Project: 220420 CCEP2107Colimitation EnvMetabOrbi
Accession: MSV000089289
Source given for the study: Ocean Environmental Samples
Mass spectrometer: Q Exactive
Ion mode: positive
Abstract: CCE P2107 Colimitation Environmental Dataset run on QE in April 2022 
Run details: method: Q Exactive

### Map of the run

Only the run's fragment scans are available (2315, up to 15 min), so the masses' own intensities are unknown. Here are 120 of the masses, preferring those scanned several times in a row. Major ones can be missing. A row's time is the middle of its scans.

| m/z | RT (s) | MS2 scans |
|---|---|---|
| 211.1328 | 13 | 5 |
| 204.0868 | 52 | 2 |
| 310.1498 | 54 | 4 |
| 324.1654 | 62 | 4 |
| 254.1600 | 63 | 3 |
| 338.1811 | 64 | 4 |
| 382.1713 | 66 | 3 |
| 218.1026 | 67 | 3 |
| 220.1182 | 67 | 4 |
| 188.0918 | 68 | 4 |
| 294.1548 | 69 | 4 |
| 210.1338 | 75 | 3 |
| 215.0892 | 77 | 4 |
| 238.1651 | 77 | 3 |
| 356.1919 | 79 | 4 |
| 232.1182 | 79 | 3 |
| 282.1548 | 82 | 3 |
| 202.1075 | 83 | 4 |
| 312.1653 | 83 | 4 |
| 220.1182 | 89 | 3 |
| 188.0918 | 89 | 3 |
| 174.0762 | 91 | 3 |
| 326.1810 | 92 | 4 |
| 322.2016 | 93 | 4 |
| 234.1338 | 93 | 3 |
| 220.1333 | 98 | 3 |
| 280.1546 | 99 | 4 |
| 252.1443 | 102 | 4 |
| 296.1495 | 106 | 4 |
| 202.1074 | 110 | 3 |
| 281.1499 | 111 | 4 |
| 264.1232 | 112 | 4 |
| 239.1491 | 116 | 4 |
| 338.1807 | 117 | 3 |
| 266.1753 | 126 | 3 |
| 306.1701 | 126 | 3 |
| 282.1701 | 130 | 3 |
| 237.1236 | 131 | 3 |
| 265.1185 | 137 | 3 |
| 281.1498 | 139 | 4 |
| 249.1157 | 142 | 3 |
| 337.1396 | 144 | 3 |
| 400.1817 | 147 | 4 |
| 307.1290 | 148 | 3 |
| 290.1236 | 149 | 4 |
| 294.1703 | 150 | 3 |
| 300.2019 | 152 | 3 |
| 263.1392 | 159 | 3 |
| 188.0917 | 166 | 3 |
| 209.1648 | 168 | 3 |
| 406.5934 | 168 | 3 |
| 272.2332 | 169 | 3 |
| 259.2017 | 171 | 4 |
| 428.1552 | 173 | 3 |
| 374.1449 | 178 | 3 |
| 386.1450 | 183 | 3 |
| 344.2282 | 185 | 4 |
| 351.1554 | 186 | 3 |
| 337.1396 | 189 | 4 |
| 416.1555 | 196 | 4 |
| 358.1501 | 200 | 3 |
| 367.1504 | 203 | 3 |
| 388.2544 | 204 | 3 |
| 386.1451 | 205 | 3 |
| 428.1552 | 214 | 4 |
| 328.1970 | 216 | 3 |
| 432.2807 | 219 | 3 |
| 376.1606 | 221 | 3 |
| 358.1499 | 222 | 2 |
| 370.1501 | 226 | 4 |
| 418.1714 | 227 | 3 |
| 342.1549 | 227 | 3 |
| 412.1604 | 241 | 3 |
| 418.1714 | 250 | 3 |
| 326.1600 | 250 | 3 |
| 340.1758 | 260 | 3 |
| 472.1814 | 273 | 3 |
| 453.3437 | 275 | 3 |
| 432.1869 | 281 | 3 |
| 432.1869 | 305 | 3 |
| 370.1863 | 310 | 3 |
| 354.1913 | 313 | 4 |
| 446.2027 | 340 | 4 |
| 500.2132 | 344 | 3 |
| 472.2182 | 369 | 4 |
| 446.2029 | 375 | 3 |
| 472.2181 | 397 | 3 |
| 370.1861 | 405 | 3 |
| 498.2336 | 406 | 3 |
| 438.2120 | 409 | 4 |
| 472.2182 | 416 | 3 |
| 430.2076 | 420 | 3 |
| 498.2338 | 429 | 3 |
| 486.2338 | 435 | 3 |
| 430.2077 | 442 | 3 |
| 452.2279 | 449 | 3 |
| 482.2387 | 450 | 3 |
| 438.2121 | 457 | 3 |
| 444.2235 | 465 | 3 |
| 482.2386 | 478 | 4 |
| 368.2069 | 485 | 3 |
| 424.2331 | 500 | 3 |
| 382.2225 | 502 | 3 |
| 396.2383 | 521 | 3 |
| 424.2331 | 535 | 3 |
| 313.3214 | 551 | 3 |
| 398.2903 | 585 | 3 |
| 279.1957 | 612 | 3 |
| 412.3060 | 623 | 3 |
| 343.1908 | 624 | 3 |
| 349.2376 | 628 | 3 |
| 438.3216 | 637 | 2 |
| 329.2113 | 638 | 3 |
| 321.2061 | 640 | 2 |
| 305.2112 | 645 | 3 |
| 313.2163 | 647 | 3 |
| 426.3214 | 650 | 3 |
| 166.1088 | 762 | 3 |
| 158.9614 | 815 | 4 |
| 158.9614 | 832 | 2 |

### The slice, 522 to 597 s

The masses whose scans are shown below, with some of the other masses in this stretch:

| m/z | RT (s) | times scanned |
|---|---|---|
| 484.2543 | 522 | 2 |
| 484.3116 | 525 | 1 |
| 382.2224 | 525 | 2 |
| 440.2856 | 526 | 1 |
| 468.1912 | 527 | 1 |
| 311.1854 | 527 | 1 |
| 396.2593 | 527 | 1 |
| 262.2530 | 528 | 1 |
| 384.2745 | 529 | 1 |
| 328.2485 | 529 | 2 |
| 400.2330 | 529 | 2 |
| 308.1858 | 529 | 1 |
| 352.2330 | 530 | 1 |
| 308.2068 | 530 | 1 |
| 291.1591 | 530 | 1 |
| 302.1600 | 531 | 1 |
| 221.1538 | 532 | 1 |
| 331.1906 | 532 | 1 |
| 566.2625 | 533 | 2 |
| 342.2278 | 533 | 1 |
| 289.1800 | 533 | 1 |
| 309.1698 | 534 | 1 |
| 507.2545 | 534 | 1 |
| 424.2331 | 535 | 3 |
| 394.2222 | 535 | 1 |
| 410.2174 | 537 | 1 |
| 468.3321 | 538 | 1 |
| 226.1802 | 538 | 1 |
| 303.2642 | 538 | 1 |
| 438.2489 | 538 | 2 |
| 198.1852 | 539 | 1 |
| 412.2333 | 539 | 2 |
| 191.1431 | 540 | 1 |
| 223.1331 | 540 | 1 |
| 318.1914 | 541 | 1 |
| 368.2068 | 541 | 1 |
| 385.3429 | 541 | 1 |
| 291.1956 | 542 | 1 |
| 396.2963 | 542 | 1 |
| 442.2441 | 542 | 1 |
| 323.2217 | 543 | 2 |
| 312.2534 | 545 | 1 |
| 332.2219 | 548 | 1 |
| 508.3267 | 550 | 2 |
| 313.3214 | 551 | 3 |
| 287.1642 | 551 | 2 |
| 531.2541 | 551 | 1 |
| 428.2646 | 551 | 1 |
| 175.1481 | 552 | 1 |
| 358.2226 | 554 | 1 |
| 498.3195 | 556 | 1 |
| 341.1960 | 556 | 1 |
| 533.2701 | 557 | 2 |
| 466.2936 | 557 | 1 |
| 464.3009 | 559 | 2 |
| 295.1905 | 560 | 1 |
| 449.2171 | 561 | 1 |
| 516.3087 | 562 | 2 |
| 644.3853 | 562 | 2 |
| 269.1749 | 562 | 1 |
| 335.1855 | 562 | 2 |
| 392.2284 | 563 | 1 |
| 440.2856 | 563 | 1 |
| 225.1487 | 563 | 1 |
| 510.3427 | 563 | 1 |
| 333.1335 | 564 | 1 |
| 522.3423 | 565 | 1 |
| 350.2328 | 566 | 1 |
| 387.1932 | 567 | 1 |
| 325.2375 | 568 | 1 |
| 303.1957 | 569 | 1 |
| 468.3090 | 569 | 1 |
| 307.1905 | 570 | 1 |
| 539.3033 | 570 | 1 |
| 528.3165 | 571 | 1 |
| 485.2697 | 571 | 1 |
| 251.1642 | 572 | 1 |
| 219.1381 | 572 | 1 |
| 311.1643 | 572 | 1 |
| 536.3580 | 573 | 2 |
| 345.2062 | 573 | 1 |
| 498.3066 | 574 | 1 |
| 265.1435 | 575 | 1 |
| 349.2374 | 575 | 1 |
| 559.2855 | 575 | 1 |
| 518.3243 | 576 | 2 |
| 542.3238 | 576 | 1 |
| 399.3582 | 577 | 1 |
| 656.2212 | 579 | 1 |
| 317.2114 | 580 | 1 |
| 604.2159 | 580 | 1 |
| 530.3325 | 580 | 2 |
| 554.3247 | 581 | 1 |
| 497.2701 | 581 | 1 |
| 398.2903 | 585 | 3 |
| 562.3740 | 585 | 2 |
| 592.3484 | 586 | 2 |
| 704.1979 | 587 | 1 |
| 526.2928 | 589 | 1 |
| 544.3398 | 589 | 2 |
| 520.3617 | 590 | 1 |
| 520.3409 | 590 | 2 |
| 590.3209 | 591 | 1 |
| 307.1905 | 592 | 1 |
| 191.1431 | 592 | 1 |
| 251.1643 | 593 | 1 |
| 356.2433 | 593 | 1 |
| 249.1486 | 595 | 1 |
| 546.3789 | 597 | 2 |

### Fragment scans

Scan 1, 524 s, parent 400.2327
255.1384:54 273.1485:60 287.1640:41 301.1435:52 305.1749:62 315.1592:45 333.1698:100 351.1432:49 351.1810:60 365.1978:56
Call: Likely formula C20H30O7 ([M+NH4]+, ion C20H34NO7+). Confidence 0.98.
Fragment ions:
255.1384 C17H19O2+
273.1485 C17H21O3+
287.1640 C18H23O3+
301.1435 C18H21O4+
305.1749 C18H25O4+
315.1592 C19H23O4+
333.1698 C19H25O5+
351.1810 C19H27O6+

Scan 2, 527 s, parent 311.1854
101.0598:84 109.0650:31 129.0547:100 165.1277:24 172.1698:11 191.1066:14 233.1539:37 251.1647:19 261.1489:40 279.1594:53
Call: The ion is C17H27O5+. Confidence 0.91.
Fragment ions:
101.0598 C5H9O2+
109.0650 C7H9O+
129.0547 C6H9O3+
165.1277 C11H17O+
191.1066 C12H15O2+
233.1539 C15H21O2+ (C2H6O3 lost)
251.1647 C15H23O3+ (C2H4O2 lost)
261.1489 C16H21O3+
279.1594 C16H23O4+ (CH4O lost)

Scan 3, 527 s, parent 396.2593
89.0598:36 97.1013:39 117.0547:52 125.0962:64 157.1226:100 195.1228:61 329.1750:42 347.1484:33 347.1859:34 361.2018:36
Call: Likely formula C18H34O8 ([M+NH4]+, ion C18H38NO8+). Confidence 0.95.
Fragment ions:
89.0598 C4H9O2+
97.1013 C7H13+
117.0547 C5H9O3+
125.0962 C8H13O+
157.1226 C9H17O2+
195.1228 C8H19O5+

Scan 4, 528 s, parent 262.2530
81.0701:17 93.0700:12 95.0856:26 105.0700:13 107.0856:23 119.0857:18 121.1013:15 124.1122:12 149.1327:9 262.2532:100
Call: The ion is C18H32N+. Confidence 1.00.
Fragment ions:
81.0701 C6H9+
93.0700 C7H9+
95.0856 C7H11+
105.0700 C8H9+
107.0856 C8H11+
119.0857 C9H11+
121.1013 C9H13+
124.1122 C8H14N+
149.1327 C11H17+
262.2532 precursor

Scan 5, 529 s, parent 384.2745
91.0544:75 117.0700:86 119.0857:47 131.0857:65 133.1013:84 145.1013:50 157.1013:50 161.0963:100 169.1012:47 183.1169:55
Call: The ion is C21H38NO5+. Confidence 0.99.
Fragment ions:
91.0544 C7H7+
117.0700 C9H9+
119.0857 C9H11+
131.0857 C10H11+
133.1013 C10H13+
145.1013 C11H13+
157.1013 C12H13+
161.0963 C11H13O+
169.1012 C13H13+
183.1169 C14H15+

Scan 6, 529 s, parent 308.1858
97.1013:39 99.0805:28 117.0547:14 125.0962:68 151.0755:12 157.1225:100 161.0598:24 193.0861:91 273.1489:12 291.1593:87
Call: Likely formula C17H22O4 ([M+NH4]+, ion C17H26NO4+). Confidence 0.90.
Fragment ions:
97.1013 C7H13+
99.0805 C6H11O+
117.0547 C5H9O3+
125.0962 C8H13O+
151.0755 C9H11O2+
157.1225 C9H17O2+
161.0598 C10H9O2+
193.0861 C11H13O3+
273.1489 C17H21O3+ (H2O + NH3 lost)
291.1593 C17H23O4+ (NH3 lost)

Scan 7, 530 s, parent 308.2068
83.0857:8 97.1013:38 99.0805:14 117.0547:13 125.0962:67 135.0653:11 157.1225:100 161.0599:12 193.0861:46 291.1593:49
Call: Likely formula C14H26O6 ([M+NH4]+, ion C14H30NO6+). Confidence 0.98.
Fragment ions:
83.0857 C6H11+
97.1013 C7H13+
99.0805 C6H11O+
117.0547 C5H9O3+
125.0962 C8H13O+
135.0653 C5H11O4+
157.1225 C9H17O2+
161.0599 C10H9O2+

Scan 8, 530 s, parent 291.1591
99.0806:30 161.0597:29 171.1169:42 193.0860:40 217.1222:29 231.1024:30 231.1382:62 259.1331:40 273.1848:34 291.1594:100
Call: Elutes with scan 6, and together they fit one molecule, C17H22O4, as [M+NH4]+ there and [M+H]+ here. So this ion is probably C17H23O4+.
Fragment ions:
99.0806 C6H11O+
161.0597 C10H9O2+
171.1169 C13H15+
193.0860 C11H13O3+ (C6H10O lost)
217.1222 C14H17O2+ (C3H6O2 lost)
231.1024 C14H15O3+ (C3H8O lost)
231.1382 C15H19O2+ (C2H4O2 lost)
259.1331 C16H19O3+ (CH4O lost)
291.1594 precursor

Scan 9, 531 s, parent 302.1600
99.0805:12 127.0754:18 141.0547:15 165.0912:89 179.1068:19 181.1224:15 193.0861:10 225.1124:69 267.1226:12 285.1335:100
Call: Likely formula C14H20O6 ([M+NH4]+, ion C14H24NO6+). Confidence 0.96.
Fragment ions:
99.0805 C6H11O+
127.0754 C7H11O2+
141.0547 C7H9O3+
165.0912 C10H13O2+
179.1068 C11H15O2+
181.1224 C11H17O2+
193.0861 C11H13O3+
225.1124 C12H17O4+ (C2H7NO2 lost)
267.1226 C14H19O5+ (H2O + NH3 lost)
285.1335 C14H21O6+ (NH3 lost)

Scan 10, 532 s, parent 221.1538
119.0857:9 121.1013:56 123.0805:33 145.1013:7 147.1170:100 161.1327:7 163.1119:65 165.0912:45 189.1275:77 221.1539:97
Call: The ion is C14H21O2+. Confidence 1.00.
Fragment ions:
119.0857 C9H11+
121.1013 C9H13+
123.0805 C8H11O+ (C6H10O lost)
145.1013 C11H13+ (C3H8O2 lost)
147.1170 C11H15+ (C3H6O2 lost)
161.1327 C12H17+ (C2H4O2 lost)
163.1119 C11H15O+ (C3H6O lost)
165.0912 C10H13O2+ (C4H8 lost)
189.1275 C13H17O+ (CH4O lost)
221.1539 precursor

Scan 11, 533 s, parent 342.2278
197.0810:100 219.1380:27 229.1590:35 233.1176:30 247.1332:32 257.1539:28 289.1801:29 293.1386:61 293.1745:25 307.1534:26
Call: Likely formula C18H28O5 ([M+NH4]+, ion C18H32NO5+). Confidence 0.97.
Fragment ions:
197.0810 C10H13O4+
229.1590 C16H21O+
247.1332 C15H19O3+
257.1539 C17H21O2+
289.1801 C18H25O3+ (2 H2O + NH3 lost)
293.1745 C17H25O4+

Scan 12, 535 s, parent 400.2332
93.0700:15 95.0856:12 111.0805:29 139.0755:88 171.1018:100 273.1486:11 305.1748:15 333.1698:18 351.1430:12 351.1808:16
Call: Likely formula C20H30O7 ([M+NH4]+, ion C20H34NO7+). Confidence 0.97.
Fragment ions:
93.0700 C7H9+
95.0856 C7H11+
111.0805 C7H11O+
139.0755 C8H11O2+
171.1018 C9H15O3+
273.1486 C17H21O3+
305.1748 C18H25O4+
333.1698 C19H25O5+
351.1808 C19H27O6+

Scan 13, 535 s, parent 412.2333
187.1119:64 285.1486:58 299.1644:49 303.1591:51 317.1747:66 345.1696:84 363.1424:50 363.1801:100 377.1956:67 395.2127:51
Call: Likely formula C21H30O7 ([M+NH4]+, ion C21H34NO7+). Confidence 0.97.
Fragment ions:
187.1119 C13H15O+
285.1486 C18H21O3+
299.1644 C19H23O3+
303.1591 C18H23O4+
317.1747 C19H25O4+
345.1696 C20H25O5+
363.1801 C20H27O6+
377.1956 C21H29O6+ (H2O + NH3 lost)

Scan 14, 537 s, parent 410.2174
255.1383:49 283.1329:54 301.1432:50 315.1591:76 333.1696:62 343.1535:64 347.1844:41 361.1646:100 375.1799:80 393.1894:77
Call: Likely formula C21H28O7 ([M+NH4]+, ion C21H32NO7+). Confidence 0.97.
Fragment ions:
283.1329 C18H19O3+
301.1432 C18H21O4+
315.1591 C19H23O4+
333.1696 C19H25O5+ (C2H7NO2 lost)
343.1535 C20H23O5+
361.1646 C20H25O6+
375.1799 C21H27O6+ (H2O + NH3 lost)

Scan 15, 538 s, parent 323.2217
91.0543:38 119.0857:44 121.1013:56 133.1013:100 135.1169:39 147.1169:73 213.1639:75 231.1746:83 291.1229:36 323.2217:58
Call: The ion is C19H31O4+. Confidence 1.00.
Fragment ions:
91.0543 C7H7+
119.0857 C9H11+
121.1013 C9H13+
133.1013 C10H13+
135.1169 C10H15+
147.1169 C11H15+
213.1639 C16H21+
231.1746 C16H23O+ (C3H8O3 lost)
323.2217 precursor

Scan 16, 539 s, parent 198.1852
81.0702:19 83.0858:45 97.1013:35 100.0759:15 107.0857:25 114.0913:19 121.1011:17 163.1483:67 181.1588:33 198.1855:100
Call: The ion is C12H24NO+. Confidence 1.00.
Fragment ions:
81.0702 C6H9+
83.0858 C6H11+
97.1013 C7H13+
100.0759 C5H10NO+ (C7H14 lost)
107.0857 C8H11+
114.0913 C6H12NO+ (C6H12 lost)
121.1011 C9H13+
163.1483 C12H19+ (H2O + NH3 lost)
181.1588 C12H21O+ (NH3 lost)
198.1855 precursor

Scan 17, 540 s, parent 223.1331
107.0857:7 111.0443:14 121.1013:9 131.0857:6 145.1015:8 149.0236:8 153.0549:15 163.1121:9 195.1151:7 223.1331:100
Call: Likely formula C13H18O3 ([M+H]+, ion C13H19O3+). Confidence 0.85.
Fragment ions:
107.0857 C8H11+
111.0443 C6H7O2+
121.1013 C9H13+
131.0857 C10H11+ (C3H8O3 lost)
145.1015 C11H13+ (C2H6O3 lost)
153.0549 C8H9O3+ (C5H10 lost)
163.1121 C11H15O+ (C2H4O2 lost)
223.1331 precursor

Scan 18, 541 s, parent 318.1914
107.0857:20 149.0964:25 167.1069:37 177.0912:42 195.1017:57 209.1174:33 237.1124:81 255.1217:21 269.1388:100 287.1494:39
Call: Likely formula C15H24O6 ([M+NH4]+, ion C15H28NO6+). Confidence 0.95.
Fragment ions:
107.0857 C8H11+
149.0964 C10H13O+
167.1069 C10H15O2+
209.1174 C12H17O3+
237.1124 C13H17O4+
269.1388 C14H21O5+
287.1494 C14H23O6+ (CH5N lost)

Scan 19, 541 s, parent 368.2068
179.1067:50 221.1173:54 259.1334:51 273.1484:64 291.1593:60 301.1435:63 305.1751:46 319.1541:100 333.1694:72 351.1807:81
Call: Likely formula C19H26O6 ([M+NH4]+, ion C19H30NO6+). Confidence 0.93.
Fragment ions:
179.1067 C11H15O2+
221.1173 C13H17O3+
259.1334 C16H19O3+
273.1484 C17H21O3+
291.1593 C17H23O4+ (C2H7NO2 lost)
301.1435 C18H21O4+
305.1751 C18H25O4+ (CH5NO2 lost)
319.1541 C18H23O5+
333.1694 C19H25O5+ (H2O + NH3 lost)
351.1807 C19H27O6+ (NH3 lost)

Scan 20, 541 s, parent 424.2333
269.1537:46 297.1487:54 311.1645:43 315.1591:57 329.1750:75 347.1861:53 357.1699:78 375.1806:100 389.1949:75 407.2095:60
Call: Likely formula C22H30O7 ([M+NH4]+, ion C22H34NO7+). Confidence 0.92.
Fragment ions:
297.1487 C19H21O3+
311.1645 C20H23O3+
315.1591 C19H23O4+
329.1750 C20H25O4+
347.1861 C20H27O5+ (C2H7NO2 lost)
357.1699 C21H25O5+
375.1806 C21H27O6+

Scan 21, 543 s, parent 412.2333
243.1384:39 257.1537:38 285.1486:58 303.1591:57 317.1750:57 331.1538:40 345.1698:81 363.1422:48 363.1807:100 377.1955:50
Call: The ion is C21H34NO7+. Confidence 1.00.
Fragment ions:
285.1486 C18H21O3+
303.1591 C18H23O4+
317.1750 C19H25O4+
331.1538 C19H23O5+
345.1698 C20H25O5+
363.1807 C20H27O6+
377.1955 C21H29O6+ (H2O + NH3 lost)

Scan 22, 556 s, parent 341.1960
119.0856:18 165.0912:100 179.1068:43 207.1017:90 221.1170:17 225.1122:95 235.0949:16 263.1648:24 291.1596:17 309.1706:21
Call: The ion is C18H29O6+. Confidence 0.99.
Fragment ions:
119.0856 C9H11+
165.0912 C10H13O2+
179.1068 C11H15O2+
207.1017 C12H15O3+
221.1170 C13H17O3+
225.1122 C12H17O4+
263.1648 C16H23O3+ (C2H6O3 lost)
291.1596 C17H23O4+
309.1706 C17H25O5+ (CH4O lost)

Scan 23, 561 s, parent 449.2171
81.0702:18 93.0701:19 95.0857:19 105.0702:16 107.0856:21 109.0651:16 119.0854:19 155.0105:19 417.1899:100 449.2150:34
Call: The ion is C24H33O8+. Confidence 0.97.
Fragment ions:
81.0702 C6H9+
93.0701 C7H9+
95.0857 C7H11+
105.0702 C8H9+
107.0856 C8H11+
109.0651 C7H9O+
119.0854 C9H11+
417.1899 C23H29O7+ (CH4O lost)
449.2150 precursor

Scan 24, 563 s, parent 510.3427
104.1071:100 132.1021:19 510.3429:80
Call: The ion is C28H48NO7+. Confidence 0.91. Likely class: Fatty Acyls.
Fragment ions:
104.1071 C5H14NO+
132.1021 C6H14NO2+
510.3429 precursor

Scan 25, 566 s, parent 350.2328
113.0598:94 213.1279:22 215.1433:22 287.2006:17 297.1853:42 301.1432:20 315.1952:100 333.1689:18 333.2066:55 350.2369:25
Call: Likely formula C20H28O4 ([M+NH4]+, ion C20H32NO4+). Confidence 0.98.
Fragment ions:
113.0598 C6H9O2+
215.1433 C15H19O+
287.2006 C19H27O2+ (CH5NO2 lost)
297.1853 C20H25O2+ (2 H2O + NH3 lost)
315.1952 C20H27O3+ (H2O + NH3 lost)
333.2066 C20H29O4+ (NH3 lost)
350.2369 precursor

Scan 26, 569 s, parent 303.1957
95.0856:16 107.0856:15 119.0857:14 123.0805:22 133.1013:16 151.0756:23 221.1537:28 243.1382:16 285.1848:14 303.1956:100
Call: The ion is C19H27O3+. Confidence 1.00.
Fragment ions:
95.0856 C7H11+
107.0856 C8H11+
119.0857 C9H11+
123.0805 C8H11O+
133.1013 C10H13+
151.0756 C9H11O2+
221.1537 C14H21O2+ (C5H6O lost)
243.1382 C16H19O2+ (C3H8O lost)
285.1848 C19H25O2+ (H2O lost)
303.1956 precursor

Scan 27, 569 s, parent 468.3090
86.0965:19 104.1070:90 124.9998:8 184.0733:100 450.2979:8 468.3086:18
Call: lysophosphatidylcholine; LPC 14:0; C22H46NO7P; [M+H]+.
Fragment ions:
86.0965 C5H12N+
104.1070 C5H14NO+
124.9998 C2H6O4P+
184.0733 C5H15NO4P+
450.2979 C22H45NO6P+ (H2O lost)
468.3086 precursor

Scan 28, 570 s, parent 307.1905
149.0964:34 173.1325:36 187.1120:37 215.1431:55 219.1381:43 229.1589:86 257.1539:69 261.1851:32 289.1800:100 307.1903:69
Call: The ion is C18H27O4+. Confidence 1.00.
Fragment ions:
149.0964 C10H13O+
173.1325 C13H17+
187.1120 C13H15O+
215.1431 C15H19O+ (C3H8O3 lost)
219.1381 C14H19O2+ (C4H8O2 lost)
229.1589 C16H21O+ (C2H6O3 lost)
257.1539 C17H21O2+
261.1851 C17H25O2+ (CH2O2 lost)
289.1800 C18H25O3+ (H2O lost)
307.1903 precursor

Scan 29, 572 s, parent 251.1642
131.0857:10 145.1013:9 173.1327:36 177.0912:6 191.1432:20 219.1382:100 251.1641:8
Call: The ion is C15H23O3+. Confidence 1.00.
Fragment ions:
131.0857 C10H11+
145.1013 C11H13+
173.1327 C13H17+ (C2H6O3 lost)
177.0912 C11H13O2+ (C4H10O lost)
191.1432 C13H19O+ (C2H4O2 lost)
219.1382 C14H19O2+ (CH4O lost)
251.1641 precursor

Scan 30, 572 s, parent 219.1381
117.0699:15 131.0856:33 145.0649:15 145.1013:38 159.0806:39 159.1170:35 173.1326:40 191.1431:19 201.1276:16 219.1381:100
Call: The ion is C14H19O2+. May be an in-source fragment. Confidence 1.00.
Fragment ions:
117.0699 C9H9+
131.0856 C10H11+ (C4H8O2 lost)
145.0649 C10H9O+ (C4H10O lost)
145.1013 C11H13+ (C3H6O2 lost)
159.0806 C11H11O+ (C3H8O lost)
159.1170 C12H15+ (C2H4O2 lost)
173.1326 C13H17+ (CH2O2 lost)
191.1431 C13H19O+ (CO lost)
201.1276 C14H17O+ (H2O lost)
219.1381 precursor

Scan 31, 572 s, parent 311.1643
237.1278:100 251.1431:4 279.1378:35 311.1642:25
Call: The ion is C20H23O3+. Confidence 1.00.
Fragment ions:
237.1278 C17H17O+ (C3H6O2 lost)
251.1431 C18H19O+ (C2H4O2 lost)
279.1378 C19H19O2+ (CH4O lost)
311.1642 precursor

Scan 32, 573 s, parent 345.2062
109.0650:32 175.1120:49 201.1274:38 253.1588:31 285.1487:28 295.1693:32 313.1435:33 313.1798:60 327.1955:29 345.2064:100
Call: The ion is C21H29O4+. Confidence 1.00.
Fragment ions:
109.0650 C7H9O+
175.1120 C12H15O+
201.1274 C14H17O+
253.1588 C18H21O+ (C3H8O3 lost)
285.1487 C18H21O3+ (C3H8O lost)
295.1693 C20H23O2+
313.1798 C20H25O3+ (CH4O lost)
327.1955 C21H27O3+ (H2O lost)
345.2064 precursor

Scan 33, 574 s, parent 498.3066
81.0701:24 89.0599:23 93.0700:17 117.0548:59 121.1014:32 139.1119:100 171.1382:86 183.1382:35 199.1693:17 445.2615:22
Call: Likely formula C26H40O8 ([M+NH4]+, ion C26H44NO8+). Confidence 0.96.
Fragment ions:
81.0701 C6H9+
89.0599 C4H9O2+
93.0700 C7H9+
117.0548 C5H9O3+
121.1014 C9H13+
139.1119 C9H15O+
171.1382 C10H19O2+
183.1382 C11H19O2+
199.1693 C12H23O2+

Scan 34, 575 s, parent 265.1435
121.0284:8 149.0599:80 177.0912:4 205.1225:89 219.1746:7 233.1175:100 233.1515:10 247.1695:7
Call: Likely formula C15H20O4 ([M+H]+, ion C15H21O4+). Confidence 0.98. Likely class: Organooxygen compounds.
Chance of each structure for C15H20O4 [M+H]+:
methyl 6-(4-ethoxyphenyl)-6-oxohexanoate, CCOc1ccc(C(=O)CCCCC(=O)OC)cc1 0.44
something else 0.56
Fragment ions:
121.0284 C7H5O2+
149.0599 C9H9O2+
177.0912 C11H13O2+ (C4H8O2 lost)
205.1225 C13H17O2+ (C2H4O2 lost)
233.1175 C14H17O3+ (CH4O lost)

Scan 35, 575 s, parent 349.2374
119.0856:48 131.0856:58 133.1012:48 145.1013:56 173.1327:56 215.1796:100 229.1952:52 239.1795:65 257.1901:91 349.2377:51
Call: The ion is C21H33O4+. Confidence 1.00.
Fragment ions:
119.0856 C9H11+
131.0856 C10H11+
133.1012 C10H13+
145.1013 C11H13+
173.1327 C13H17+
215.1796 C16H23+
229.1952 C17H25+
239.1795 C18H23+
257.1901 C18H25O+ (C3H8O3 lost)
349.2377 precursor

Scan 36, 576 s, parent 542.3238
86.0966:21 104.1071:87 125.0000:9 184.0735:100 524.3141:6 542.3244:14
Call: Level 3: LPC 20:5 | C28H48NO7P | [M+H]+.
Fragment ions:
86.0966 C5H12N+
104.1071 C5H14NO+
125.0000 C2H6O4P+
184.0735 C5H15NO4P+
524.3141 C28H47NO6P+ (H2O lost)
542.3244 precursor

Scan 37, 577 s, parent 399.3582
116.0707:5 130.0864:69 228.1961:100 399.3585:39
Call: Likely formula C23H46N2O3 ([M+H]+, ion C23H47N2O3+). Confidence 0.96. Likely class: Carboxylic acids and derivatives.
Fragment ions:
116.0707 C5H10NO2+
130.0864 C6H12NO2+
228.1961 C13H26NO2+
399.3585 precursor

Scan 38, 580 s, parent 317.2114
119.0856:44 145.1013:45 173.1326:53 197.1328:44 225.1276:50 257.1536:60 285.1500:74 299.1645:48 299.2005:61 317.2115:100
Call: The ion is C20H29O3+. Confidence 1.00.
Fragment ions:
119.0856 C9H11+
145.1013 C11H13+
173.1326 C13H17+
197.1328 C15H17+
257.1536 C17H21O2+ (C3H8O lost)
299.2005 C20H27O2+ (H2O lost)
317.2115 precursor

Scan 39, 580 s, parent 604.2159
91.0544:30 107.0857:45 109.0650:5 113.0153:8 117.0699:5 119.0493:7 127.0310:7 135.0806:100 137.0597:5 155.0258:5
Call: Candidate ion formulas, none certain: C26H39NO13P+ 0.24. Fragments with one fitting formula: 135.0806 C9H11O+, 107.0857 C8H11+, 91.0544 C7H7+. Commonly read as 91.0544 (benzyl or tropylium), though other structures fit.

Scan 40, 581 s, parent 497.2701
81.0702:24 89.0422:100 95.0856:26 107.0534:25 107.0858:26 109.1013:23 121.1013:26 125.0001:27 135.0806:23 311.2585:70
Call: Fragments with one fitting formula: 135.0806 C9H11O+, 121.1013 C9H13+, 109.1013 C8H13+, 107.0858 C8H11+, 95.0856 C7H11+, 81.0702 C6H9+.

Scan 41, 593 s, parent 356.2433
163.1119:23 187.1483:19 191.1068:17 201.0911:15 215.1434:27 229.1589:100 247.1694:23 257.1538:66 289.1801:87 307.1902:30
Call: Likely formula C19H30O5 ([M+NH4]+, ion C19H34NO5+). Confidence 0.99.
Fragment ions:
163.1119 C11H15O+
187.1483 C14H19+
191.1068 C12H15O2+
229.1589 C16H21O+
247.1694 C16H23O2+
257.1538 C17H21O2+
289.1801 C18H25O3+
307.1902 C18H27O4+

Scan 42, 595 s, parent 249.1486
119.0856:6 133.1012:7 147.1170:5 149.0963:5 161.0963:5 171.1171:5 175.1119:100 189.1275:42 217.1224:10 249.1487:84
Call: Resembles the [M+H-H2O]+ spectrum of Methyl jasmonate (CCC=CCC1C(=O)CCC1CC(=O)OC, m/z 207.1380); the precursor differs by +C2H2O. That gives C15H21O3+. Likely change: an acetyl group added. The formula is firmer than the structure.
Fragment ions:
119.0856 C9H11+
133.1012 C10H13+
147.1170 C11H15+
149.0963 C10H13O+
161.0963 C11H13O+ (C4H8O2 lost)
175.1119 C12H15O+ (C3H6O2 lost)
189.1275 C13H17O+ (C2H4O2 lost)
217.1224 C14H17O2+ (CH4O lost)
249.1487 precursor

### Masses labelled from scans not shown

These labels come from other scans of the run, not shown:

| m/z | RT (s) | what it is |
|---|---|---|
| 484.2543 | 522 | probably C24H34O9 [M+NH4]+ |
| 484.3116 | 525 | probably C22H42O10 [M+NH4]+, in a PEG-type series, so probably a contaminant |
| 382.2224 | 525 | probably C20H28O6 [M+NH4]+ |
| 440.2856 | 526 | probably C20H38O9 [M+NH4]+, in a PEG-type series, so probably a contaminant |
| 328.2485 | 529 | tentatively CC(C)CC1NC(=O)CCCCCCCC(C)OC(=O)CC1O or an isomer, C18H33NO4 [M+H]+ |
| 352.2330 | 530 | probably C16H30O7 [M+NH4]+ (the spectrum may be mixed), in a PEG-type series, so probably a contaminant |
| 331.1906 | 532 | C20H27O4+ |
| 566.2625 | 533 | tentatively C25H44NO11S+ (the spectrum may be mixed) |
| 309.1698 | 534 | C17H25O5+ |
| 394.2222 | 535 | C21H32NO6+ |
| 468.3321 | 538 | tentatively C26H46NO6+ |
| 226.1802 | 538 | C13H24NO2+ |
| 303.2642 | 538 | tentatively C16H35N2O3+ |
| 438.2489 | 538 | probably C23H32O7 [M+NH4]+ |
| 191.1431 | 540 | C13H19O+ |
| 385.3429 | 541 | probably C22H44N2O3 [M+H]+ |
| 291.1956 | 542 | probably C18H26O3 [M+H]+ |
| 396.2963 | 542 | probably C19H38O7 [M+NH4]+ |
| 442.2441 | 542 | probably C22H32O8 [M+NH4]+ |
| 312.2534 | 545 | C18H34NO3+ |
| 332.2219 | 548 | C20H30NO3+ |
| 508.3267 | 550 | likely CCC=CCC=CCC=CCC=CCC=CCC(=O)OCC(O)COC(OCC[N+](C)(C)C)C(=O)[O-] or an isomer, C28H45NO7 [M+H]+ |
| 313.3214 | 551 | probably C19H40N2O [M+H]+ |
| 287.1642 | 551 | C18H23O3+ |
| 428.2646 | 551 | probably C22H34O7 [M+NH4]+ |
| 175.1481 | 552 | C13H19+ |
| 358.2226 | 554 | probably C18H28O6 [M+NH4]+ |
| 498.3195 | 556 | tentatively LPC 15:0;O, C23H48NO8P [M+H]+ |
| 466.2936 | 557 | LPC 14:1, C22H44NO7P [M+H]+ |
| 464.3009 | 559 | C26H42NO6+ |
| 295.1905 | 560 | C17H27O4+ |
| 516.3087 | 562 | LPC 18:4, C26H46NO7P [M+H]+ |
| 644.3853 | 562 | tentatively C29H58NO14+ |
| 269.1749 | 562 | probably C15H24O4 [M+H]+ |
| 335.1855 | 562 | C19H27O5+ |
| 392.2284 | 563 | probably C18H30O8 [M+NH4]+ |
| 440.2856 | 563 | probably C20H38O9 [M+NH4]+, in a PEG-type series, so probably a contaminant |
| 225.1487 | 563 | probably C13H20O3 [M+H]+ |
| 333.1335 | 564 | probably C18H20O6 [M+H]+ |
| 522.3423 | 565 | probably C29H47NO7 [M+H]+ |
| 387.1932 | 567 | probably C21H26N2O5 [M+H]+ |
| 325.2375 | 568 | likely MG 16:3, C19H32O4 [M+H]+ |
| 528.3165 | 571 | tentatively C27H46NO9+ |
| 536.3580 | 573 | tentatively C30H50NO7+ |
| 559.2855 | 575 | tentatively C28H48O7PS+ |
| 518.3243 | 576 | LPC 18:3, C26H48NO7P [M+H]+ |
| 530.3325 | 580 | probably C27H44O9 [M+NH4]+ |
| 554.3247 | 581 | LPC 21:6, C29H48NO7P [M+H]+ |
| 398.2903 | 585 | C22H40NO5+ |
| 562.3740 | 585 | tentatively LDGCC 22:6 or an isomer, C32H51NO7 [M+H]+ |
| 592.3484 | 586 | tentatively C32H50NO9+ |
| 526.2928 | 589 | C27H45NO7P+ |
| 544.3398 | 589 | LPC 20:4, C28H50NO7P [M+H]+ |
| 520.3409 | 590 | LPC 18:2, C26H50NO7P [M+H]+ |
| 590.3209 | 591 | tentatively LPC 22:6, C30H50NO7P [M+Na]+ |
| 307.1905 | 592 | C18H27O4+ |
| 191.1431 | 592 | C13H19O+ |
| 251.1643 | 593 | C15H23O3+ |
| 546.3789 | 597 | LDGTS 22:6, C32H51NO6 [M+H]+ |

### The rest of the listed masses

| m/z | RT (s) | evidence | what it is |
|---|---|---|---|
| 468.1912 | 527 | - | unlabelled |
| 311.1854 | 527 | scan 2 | C17H27O5+ |
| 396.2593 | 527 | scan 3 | probably C18H34O8 [M+NH4]+, in a PEG-type series, so probably a contaminant |
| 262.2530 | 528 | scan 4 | C18H32N+ |
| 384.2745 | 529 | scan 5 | C21H38NO5+ |
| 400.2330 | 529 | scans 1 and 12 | probably C20H30O7 [M+NH4]+ |
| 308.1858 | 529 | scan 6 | probably C17H22O4 [M+NH4]+ |
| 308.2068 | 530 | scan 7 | probably C14H26O6 [M+NH4]+, in a PEG-type series, so probably a contaminant |
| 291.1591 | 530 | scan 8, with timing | probably [M+H]+ of the molecule that gives 308.1858 (C17H22O4) |
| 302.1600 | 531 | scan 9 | probably C14H20O6 [M+NH4]+ |
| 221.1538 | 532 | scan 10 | C14H21O2+ |
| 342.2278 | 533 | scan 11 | probably C18H28O5 [M+NH4]+ |
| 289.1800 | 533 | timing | probably [M+H-2H2O]+ of the molecule that gives 342.2278 (C18H28O5) |
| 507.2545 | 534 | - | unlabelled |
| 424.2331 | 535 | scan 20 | probably C22H30O7 [M+NH4]+ |
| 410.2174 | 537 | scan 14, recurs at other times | probably C21H28O7 [M+NH4]+ (perhaps background, or a peak's tail) |
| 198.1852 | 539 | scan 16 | C12H24NO+ |
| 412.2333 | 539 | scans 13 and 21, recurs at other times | probably C21H30O7 [M+NH4]+ (perhaps background, or a peak's tail) |
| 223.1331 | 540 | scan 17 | probably C13H18O3 [M+H]+ |
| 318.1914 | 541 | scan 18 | probably C15H24O6 [M+NH4]+ |
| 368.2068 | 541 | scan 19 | probably C19H26O6 [M+NH4]+ |
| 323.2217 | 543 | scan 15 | C19H31O4+ |
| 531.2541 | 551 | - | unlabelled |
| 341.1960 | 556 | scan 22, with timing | probably [M+H]+ of the molecule that gives 358.2226 (C18H28O6) |
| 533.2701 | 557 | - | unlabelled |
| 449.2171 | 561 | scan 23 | C24H33O8+ |
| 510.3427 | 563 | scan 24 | C28H48NO7+ |
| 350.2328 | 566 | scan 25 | probably C20H28O4 [M+NH4]+ |
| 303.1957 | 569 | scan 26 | C19H27O3+ |
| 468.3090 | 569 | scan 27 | LPC 14:0, C22H46NO7P [M+H]+ |
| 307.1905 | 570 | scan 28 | C18H27O4+ |
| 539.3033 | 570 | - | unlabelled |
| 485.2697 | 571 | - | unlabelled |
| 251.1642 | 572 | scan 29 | C15H23O3+ |
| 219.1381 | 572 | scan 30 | C14H19O2+ |
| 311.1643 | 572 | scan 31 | C20H23O3+ |
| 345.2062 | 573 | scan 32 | C21H29O4+ |
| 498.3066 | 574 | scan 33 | probably C26H40O8 [M+NH4]+ |
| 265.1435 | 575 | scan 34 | probably C15H20O4 [M+H]+ |
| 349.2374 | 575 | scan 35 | C21H33O4+ |
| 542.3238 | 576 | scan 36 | LPC 20:5, C28H48NO7P [M+H]+ |
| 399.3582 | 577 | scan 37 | probably C23H46N2O3 [M+H]+ |
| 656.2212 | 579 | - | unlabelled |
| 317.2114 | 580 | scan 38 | C20H29O3+ |
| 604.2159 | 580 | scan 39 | unlabelled |
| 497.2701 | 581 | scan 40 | unlabelled |
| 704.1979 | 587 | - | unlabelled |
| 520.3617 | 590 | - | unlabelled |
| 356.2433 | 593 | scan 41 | probably C19H30O5 [M+NH4]+ |
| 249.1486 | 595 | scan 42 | C15H21O3+ |

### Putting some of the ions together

- At 529 s, 2 masses probably come from one molecule, C17H22O4: 308.1858 [M+NH4]+ and 291.1591 [M+H]+.
- At 533 s, 2 masses probably come from one molecule, C18H28O5: 342.2278 [M+NH4]+ and 289.1800 [M+H-2H2O]+.
- At 554 s, 2 masses probably come from one molecule, C18H28O6: 358.2226 [M+NH4]+ and 341.1960 [M+H]+.